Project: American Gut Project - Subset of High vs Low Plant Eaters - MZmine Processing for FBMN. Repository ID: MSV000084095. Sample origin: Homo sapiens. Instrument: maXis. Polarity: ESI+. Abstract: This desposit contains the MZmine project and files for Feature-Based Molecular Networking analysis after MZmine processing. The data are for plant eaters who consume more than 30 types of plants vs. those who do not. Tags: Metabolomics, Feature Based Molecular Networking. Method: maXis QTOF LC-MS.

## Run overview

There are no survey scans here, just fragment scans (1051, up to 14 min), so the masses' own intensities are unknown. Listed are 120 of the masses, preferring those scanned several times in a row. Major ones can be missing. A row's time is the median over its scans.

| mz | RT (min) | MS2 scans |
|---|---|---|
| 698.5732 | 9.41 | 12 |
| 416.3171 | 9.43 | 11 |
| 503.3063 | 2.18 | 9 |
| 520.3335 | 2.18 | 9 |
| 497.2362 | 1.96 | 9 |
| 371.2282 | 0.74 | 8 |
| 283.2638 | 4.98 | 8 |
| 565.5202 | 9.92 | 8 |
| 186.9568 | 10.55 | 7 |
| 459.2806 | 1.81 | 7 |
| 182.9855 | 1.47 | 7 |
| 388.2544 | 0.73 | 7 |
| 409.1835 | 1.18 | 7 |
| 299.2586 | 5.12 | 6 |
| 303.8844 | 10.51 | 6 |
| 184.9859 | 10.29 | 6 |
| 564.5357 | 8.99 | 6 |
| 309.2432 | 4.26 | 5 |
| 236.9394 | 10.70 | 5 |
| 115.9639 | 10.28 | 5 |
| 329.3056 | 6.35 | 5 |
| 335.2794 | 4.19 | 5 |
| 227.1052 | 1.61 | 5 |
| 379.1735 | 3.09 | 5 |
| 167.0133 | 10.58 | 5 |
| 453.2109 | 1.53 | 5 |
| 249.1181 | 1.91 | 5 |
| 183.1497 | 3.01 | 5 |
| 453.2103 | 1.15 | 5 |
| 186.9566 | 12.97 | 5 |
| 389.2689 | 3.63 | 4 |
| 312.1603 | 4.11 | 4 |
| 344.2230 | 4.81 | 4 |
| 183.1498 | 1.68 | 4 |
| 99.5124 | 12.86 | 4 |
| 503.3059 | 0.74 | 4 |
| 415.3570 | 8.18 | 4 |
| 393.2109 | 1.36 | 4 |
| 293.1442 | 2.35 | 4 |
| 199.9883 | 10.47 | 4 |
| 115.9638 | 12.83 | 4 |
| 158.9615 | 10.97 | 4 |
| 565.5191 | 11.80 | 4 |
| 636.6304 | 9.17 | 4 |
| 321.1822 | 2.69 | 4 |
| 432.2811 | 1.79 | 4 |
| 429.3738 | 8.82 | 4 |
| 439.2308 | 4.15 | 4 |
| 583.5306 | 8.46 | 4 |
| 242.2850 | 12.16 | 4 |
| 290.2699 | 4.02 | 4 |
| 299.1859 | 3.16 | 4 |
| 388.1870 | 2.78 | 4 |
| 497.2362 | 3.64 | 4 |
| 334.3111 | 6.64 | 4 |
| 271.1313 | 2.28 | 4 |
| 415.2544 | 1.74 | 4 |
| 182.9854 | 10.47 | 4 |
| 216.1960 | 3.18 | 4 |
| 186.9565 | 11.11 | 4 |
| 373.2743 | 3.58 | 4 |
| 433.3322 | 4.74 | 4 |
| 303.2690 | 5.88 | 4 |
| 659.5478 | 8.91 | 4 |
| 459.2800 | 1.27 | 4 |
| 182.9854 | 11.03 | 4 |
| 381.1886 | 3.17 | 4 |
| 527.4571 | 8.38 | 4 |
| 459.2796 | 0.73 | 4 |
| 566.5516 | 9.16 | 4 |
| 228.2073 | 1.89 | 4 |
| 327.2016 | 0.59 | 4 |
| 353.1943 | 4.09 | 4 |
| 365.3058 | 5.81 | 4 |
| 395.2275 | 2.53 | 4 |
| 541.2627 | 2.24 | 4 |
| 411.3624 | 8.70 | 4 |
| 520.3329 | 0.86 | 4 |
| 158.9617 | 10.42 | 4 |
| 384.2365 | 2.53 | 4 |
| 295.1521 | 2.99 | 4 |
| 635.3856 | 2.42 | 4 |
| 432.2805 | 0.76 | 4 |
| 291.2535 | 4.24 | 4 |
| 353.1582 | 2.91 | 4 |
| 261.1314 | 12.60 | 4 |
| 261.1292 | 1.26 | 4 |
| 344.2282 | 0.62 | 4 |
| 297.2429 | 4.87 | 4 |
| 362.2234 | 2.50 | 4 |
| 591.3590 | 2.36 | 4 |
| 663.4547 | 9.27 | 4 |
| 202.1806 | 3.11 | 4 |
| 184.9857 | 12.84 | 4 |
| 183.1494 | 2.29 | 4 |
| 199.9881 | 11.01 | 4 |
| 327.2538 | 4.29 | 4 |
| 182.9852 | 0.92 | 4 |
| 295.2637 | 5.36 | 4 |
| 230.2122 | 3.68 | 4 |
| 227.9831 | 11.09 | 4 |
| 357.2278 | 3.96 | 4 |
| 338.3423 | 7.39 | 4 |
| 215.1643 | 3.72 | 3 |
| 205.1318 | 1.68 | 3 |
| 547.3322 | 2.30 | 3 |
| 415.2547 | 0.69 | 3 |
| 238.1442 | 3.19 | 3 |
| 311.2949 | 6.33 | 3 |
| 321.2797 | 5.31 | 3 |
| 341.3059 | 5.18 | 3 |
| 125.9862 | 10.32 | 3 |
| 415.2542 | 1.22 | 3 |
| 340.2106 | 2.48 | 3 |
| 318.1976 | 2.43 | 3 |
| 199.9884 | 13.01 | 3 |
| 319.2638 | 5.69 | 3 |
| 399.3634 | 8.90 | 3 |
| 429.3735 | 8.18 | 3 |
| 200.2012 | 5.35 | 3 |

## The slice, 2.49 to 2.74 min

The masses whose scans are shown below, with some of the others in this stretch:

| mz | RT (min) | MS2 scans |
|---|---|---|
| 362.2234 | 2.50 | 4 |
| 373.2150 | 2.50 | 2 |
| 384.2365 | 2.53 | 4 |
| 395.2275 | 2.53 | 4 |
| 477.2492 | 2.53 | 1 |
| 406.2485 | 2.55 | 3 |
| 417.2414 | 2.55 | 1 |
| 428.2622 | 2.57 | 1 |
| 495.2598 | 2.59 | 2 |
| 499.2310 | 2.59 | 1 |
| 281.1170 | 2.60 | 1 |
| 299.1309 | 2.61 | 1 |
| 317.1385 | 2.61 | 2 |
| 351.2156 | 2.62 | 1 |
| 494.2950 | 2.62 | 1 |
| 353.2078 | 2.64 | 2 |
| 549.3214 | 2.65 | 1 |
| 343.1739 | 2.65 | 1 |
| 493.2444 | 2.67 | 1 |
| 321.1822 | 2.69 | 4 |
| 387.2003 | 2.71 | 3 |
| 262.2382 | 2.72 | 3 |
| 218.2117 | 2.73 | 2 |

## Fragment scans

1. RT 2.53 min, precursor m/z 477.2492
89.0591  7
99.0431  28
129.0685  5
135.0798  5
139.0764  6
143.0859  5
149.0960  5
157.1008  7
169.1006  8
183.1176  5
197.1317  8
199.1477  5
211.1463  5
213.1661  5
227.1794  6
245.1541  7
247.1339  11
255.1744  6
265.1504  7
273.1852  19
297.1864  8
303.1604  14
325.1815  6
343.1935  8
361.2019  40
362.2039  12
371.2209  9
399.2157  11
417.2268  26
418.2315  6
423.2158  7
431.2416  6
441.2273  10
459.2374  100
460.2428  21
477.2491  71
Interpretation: Composition C26H37O8+; not identified further. Estimated probability 0.96.
Assigned peaks: 89.0591 C4H9O2+ | 99.0431 C5H7O2+ | 135.0798 C9H11O+ | 143.0859 C11H11+ | 149.0960 C10H13O+ | 157.1008 C12H13+ | 169.1006 C13H13+ | 183.1176 C14H15+ | 197.1317 C15H17+ | 199.1477 C15H19+ | 227.1794 C17H23+ | 245.1541 C16H21O2+ | 247.1339 C15H19O3+ | 255.1744 C18H23O+ | 273.1852 C18H25O2+ | 297.1864 C20H25O2+ | 303.1604 C18H23O4+ | 325.1815 C21H25O3+ | 361.2019 C21H29O5+ | 371.2209 C23H31O4+ | 399.2157 C24H31O5+ (C2H6O3 lost) | 417.2268 C24H33O6+ (C2H4O2 lost) | 423.2158 C26H31O5+ (3 H2O lost) | 431.2416 C25H35O6+ (CH2O2 lost) | 441.2273 C26H33O6+ (2 H2O lost) | 459.2374 C26H35O7+ (H2O lost) | 477.2491 precursor

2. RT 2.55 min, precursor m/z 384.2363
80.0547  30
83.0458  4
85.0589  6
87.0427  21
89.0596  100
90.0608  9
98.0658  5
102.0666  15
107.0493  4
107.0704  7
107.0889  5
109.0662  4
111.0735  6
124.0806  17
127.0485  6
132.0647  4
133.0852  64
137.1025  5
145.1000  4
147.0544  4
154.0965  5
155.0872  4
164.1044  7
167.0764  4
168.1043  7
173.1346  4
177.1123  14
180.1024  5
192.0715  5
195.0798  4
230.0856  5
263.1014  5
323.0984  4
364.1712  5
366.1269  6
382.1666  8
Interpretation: C18H35NNaO6+; most likely C18H35NO6 as [M+Na]+. No structure assigned. Estimated probability 0.90. Likely class: Carboxylic acids and derivatives. This ion alone may not settle the call.
Assigned peaks: 89.0596 C4H9O2+ | 107.0493 C7H7O+ | 107.0704 C4H11O3+ | 132.0647 C5H10NO3+ | 133.0852 C6H13O3+ | 164.1044 C8H15NNaO+ | 177.1123 C8H17O4+ | 180.1024 C10H14NO2+

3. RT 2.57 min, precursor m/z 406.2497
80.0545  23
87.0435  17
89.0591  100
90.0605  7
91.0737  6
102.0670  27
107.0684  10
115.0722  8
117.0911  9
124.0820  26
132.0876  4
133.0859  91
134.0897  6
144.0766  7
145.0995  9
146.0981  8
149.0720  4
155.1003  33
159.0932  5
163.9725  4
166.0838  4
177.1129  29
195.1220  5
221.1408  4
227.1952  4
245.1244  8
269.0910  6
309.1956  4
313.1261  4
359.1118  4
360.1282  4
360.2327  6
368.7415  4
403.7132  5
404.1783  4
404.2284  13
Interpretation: Fragments with one fitting formula: 89.0591 C4H9O2+, 87.0435 C4H7O2+. Possible markers: 89.0591 (polyethylene glycol unit).

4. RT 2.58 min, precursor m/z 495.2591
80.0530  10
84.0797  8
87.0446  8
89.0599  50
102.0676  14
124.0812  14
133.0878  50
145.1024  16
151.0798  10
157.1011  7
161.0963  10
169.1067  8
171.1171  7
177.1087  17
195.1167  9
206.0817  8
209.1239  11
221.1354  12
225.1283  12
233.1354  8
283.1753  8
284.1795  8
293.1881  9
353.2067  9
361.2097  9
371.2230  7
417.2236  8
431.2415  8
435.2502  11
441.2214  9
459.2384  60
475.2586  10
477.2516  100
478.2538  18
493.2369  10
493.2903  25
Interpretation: Ion formula probably C26H39O9+.

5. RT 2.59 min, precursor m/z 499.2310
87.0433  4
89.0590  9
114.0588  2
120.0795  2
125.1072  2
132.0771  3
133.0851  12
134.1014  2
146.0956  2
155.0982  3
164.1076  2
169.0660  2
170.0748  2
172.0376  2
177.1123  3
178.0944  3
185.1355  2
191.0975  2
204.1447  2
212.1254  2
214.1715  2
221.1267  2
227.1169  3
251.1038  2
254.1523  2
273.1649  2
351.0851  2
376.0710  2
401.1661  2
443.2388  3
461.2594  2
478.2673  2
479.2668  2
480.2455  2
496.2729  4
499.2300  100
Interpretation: Fragments with one fitting formula: 164.1076 C10H14NO+, 146.0956 C10H12N+, 125.1072 C7H13N2+, 89.0590 C4H9O2+, 87.0433 C4H7O2+. Possible markers: 89.0590 (polyethylene glycol unit).

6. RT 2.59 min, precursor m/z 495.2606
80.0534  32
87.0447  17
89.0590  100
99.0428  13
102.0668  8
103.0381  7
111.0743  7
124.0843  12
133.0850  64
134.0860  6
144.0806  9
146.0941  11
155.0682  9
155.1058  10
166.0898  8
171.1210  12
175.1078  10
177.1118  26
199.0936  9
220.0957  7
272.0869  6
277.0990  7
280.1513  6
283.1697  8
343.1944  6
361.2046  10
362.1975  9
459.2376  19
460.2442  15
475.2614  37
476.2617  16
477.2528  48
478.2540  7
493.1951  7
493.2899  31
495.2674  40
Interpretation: Neutral losses: 2 H2O to 459.2376. Fragments with one fitting formula: 144.0806 C10H10N+, 103.0381 C4H7O3+, 89.0590 C4H9O2+, 87.0447 C4H7O2+. Possible markers: 89.0590 (polyethylene glycol unit).

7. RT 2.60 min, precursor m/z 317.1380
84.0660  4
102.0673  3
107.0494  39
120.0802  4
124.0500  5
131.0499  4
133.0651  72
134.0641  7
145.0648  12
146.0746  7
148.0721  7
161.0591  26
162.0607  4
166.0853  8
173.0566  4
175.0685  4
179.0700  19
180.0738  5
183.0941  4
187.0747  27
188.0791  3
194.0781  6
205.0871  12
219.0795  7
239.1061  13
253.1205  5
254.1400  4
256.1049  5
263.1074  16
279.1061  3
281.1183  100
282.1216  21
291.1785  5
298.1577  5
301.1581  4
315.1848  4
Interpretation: Composition C18H21O5+; not identified further. Estimated probability 1.00.
Assigned peaks: 107.0494 C7H7O+ | 133.0651 C9H9O+ | 145.0648 C10H9O+ | 161.0591 C10H9O2+ | 179.0700 C10H11O3+ | 187.0747 C12H11O2+ | 205.0871 C12H13O3+ | 219.0795 C16H11O+ | 239.1061 C16H15O2+ (C2H6O3 lost) | 253.1205 C17H17O2+ (CH2O2 + H2O lost) | 263.1074 C18H15O2+ (3 H2O lost) | 281.1183 C18H17O3+ (2 H2O lost)

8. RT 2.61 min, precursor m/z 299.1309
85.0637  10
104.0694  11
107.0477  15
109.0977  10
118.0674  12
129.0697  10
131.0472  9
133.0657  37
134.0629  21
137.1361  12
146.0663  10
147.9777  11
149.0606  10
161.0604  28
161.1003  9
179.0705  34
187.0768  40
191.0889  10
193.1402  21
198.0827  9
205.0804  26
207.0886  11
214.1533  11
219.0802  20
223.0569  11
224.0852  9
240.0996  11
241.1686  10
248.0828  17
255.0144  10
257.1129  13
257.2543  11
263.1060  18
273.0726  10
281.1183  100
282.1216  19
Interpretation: Fragments with one fitting formula: 129.0697 C10H9+.

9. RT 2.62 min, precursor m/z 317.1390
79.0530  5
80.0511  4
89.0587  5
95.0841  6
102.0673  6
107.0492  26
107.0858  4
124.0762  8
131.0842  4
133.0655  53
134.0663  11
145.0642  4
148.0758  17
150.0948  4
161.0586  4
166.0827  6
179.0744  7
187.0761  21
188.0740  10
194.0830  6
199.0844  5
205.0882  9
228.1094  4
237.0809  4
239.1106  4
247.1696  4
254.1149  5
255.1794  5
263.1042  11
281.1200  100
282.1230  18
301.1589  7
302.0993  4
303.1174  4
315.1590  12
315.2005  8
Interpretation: Ion formula probably C18H21O5+. A better scan would help confirm this.

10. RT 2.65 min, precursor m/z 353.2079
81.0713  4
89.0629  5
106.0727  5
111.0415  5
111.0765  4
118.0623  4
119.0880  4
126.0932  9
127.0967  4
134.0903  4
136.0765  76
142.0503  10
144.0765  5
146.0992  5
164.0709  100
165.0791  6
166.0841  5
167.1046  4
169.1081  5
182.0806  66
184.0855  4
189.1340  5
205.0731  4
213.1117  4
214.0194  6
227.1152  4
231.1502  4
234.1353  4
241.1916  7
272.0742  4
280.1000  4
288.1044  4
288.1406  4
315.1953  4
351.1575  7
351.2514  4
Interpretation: Ion formula probably C18H29N2O5+. Estimated probability 0.54.
Assigned peaks: 136.0765 C8H10NO+ | 142.0503 C6H8NO3+ | 164.0709 C9H10NO2+ | 182.0806 C9H12NO3+ | 213.1117 C11H17O4+ | 241.1916 C13H25N2O2+

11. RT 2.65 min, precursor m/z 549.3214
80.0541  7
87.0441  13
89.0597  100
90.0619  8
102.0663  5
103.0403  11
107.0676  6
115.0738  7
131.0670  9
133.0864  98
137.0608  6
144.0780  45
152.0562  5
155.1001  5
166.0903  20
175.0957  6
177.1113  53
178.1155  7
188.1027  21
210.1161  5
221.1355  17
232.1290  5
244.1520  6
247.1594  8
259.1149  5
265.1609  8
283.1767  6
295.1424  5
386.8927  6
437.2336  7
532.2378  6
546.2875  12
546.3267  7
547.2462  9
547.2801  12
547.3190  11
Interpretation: Fragments with one fitting formula: 133.0864 C6H13O3+, 89.0597 C4H9O2+, 87.0441 C4H7O2+. Possible markers: 133.0864 (polyethylene glycol unit), 89.0597 (polyethylene glycol unit).

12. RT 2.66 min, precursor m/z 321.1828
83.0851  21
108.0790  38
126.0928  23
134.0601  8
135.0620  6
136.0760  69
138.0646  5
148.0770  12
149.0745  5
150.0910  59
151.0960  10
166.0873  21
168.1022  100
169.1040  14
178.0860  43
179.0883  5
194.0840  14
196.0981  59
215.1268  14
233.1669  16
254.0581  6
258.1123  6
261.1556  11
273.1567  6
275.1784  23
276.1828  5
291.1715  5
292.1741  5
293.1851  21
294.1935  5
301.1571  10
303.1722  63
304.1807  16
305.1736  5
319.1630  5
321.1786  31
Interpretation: C17H25N2O4+; most likely C17H24N2O4 as [M+H]+. No structure assigned. Estimated probability 0.88.
Assigned peaks: 83.0851 C6H11+ | 134.0601 C8H8NO+ | 136.0760 C8H10NO+ | 150.0910 C9H12NO+ | 168.1022 C9H14NO2+ | 178.0860 C10H12NO2+ | 196.0981 C10H14NO3+ | 215.1268 C11H19O4+ | 258.1123 C15H16NO3+ | 291.1715 C16H23N2O3+ (CH2O lost) | 293.1851 C16H25N2O3+ (CO lost) | 303.1722 C17H23N2O3+ (H2O lost) | 321.1786 precursor

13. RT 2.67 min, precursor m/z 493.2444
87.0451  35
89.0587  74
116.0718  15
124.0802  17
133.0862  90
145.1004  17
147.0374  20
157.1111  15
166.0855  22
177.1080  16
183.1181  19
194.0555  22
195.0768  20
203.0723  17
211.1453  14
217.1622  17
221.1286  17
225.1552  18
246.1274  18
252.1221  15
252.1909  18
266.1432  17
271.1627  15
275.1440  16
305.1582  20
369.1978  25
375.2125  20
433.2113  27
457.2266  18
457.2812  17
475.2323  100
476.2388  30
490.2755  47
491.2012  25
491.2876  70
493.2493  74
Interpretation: Neutral losses: H2O to 475.2323. Fragments with one fitting formula: 145.1004 C11H13+, 133.0862 C6H13O3+, 89.0587 C4H9O2+, 87.0451 C4H7O2+. Possible markers: 133.0862 (polyethylene glycol unit), 89.0587 (polyethylene glycol unit).

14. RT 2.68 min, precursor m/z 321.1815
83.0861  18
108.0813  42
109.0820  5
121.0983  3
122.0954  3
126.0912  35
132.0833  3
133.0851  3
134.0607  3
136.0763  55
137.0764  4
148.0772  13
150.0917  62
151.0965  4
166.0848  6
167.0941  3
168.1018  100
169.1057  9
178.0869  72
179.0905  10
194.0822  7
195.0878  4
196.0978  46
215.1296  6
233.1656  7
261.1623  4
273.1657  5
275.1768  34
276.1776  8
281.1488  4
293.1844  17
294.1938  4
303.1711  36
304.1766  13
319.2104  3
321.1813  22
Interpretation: C17H25N2O4+; most likely C17H24N2O4 as [M+H]+. No structure assigned. Estimated probability 0.90.
Assigned peaks: 83.0861 C6H11+ | 108.0813 C7H10N+ | 126.0912 C7H12NO+ | 136.0763 C8H10NO+ | 150.0917 C9H12NO+ | 168.1018 C9H14NO2+ | 178.0869 C10H12NO2+ | 194.0822 C10H12NO3+ | 196.0978 C10H14NO3+ | 233.1656 C14H21N2O+ (C3H4O3 lost) | 275.1768 C16H23N2O2+ (CH2O2 lost) | 281.1488 C14H21N2O4+ (C3H4 lost) | 293.1844 C16H25N2O3+ (CO lost) | 303.1711 C17H23N2O3+ (H2O lost) | 321.1813 precursor

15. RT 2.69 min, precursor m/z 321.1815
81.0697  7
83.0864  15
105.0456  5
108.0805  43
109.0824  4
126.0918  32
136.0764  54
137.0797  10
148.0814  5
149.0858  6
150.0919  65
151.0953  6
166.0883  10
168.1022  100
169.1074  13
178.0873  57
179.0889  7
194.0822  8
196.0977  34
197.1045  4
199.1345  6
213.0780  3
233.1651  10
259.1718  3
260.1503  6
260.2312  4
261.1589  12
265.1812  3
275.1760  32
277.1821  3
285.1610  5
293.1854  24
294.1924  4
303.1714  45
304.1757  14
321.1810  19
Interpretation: C17H25N2O4+; most likely C17H24N2O4 as [M+H]+. No structure assigned. Estimated probability 0.90.
Assigned peaks: 81.0697 C6H9+ | 83.0864 C6H11+ | 105.0456 C6H5N2+ | 108.0805 C7H10N+ | 126.0918 C7H12NO+ | 136.0764 C8H10NO+ | 150.0919 C9H12NO+ | 168.1022 C9H14NO2+ | 178.0873 C10H12NO2+ | 194.0822 C10H12NO3+ | 196.0977 C10H14NO3+ | 233.1651 C14H21N2O+ (C3H4O3 lost) | 261.1589 C15H21N2O2+ (C2H4O2 lost) | 275.1760 C16H23N2O2+ (CH2O2 lost) | 285.1610 C17H21N2O2+ (2 H2O lost) | 293.1854 C16H25N2O3+ (CO lost) | 303.1714 C17H23N2O3+ (H2O lost) | 321.1810 precursor

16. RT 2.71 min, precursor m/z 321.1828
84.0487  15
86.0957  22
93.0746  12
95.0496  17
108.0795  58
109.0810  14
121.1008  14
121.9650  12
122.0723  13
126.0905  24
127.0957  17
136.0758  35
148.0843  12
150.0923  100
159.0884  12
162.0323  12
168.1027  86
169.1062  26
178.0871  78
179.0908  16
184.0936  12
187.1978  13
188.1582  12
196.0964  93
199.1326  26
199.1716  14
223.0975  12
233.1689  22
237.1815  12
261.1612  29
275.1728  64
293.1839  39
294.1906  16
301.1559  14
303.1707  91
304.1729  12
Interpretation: C17H25N2O4+; most likely C17H24N2O4 as [M+H]+. No structure assigned. Estimated probability 0.87.
Assigned peaks: 86.0957 C5H12N+ | 95.0496 C6H7O+ | 121.1008 C9H13+ | 122.0723 C8H10O+• | 126.0905 C7H12NO+ | 136.0758 C8H10NO+ | 150.0923 C9H12NO+ | 168.1027 C9H14NO2+ | 178.0871 C10H12NO2+ | 196.0964 C10H14NO3+ | 199.1326 C11H19O3+ | 223.0975 C12H15O4+ (C5H10N2 lost) | 261.1612 C15H21N2O2+ (C2H4O2 lost) | 293.1839 C16H25N2O3+ (CO lost) | 303.1707 C17H23N2O3+ (H2O lost)

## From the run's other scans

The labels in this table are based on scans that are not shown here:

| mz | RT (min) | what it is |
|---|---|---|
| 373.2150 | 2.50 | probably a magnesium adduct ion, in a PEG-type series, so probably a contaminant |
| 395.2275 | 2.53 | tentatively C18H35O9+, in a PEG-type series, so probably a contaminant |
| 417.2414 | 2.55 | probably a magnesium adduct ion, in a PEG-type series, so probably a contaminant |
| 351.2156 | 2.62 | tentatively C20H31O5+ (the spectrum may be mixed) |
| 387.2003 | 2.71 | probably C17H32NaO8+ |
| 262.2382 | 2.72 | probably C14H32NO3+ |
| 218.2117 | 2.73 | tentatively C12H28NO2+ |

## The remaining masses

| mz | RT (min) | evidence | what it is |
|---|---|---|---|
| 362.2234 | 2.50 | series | likely an ethoxylated polymer, one of a series 44.026 Da apart in neutral mass |
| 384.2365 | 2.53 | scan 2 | probably C18H35NO6 [M+Na]+, in a PEG-type series, so probably a contaminant |
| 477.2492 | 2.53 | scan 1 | C26H37O8+ |
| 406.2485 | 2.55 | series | likely an ethoxylated polymer, one of a series 44.026 Da apart in neutral mass |
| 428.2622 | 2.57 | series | likely an ethoxylated polymer, one of a series 44.026 Da apart in neutral mass |
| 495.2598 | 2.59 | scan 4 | tentatively C26H39O9+ |
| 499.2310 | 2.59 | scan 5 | not assigned |
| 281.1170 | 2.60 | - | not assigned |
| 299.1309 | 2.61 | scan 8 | not assigned |
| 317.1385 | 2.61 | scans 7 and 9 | C18H21O5+ |
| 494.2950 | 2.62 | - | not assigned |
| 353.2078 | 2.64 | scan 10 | tentatively C18H29N2O5+ |
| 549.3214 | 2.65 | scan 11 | not assigned |
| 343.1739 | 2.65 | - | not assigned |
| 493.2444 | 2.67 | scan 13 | not assigned |
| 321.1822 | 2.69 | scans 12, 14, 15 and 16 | probably C17H24N2O4 [M+H]+ |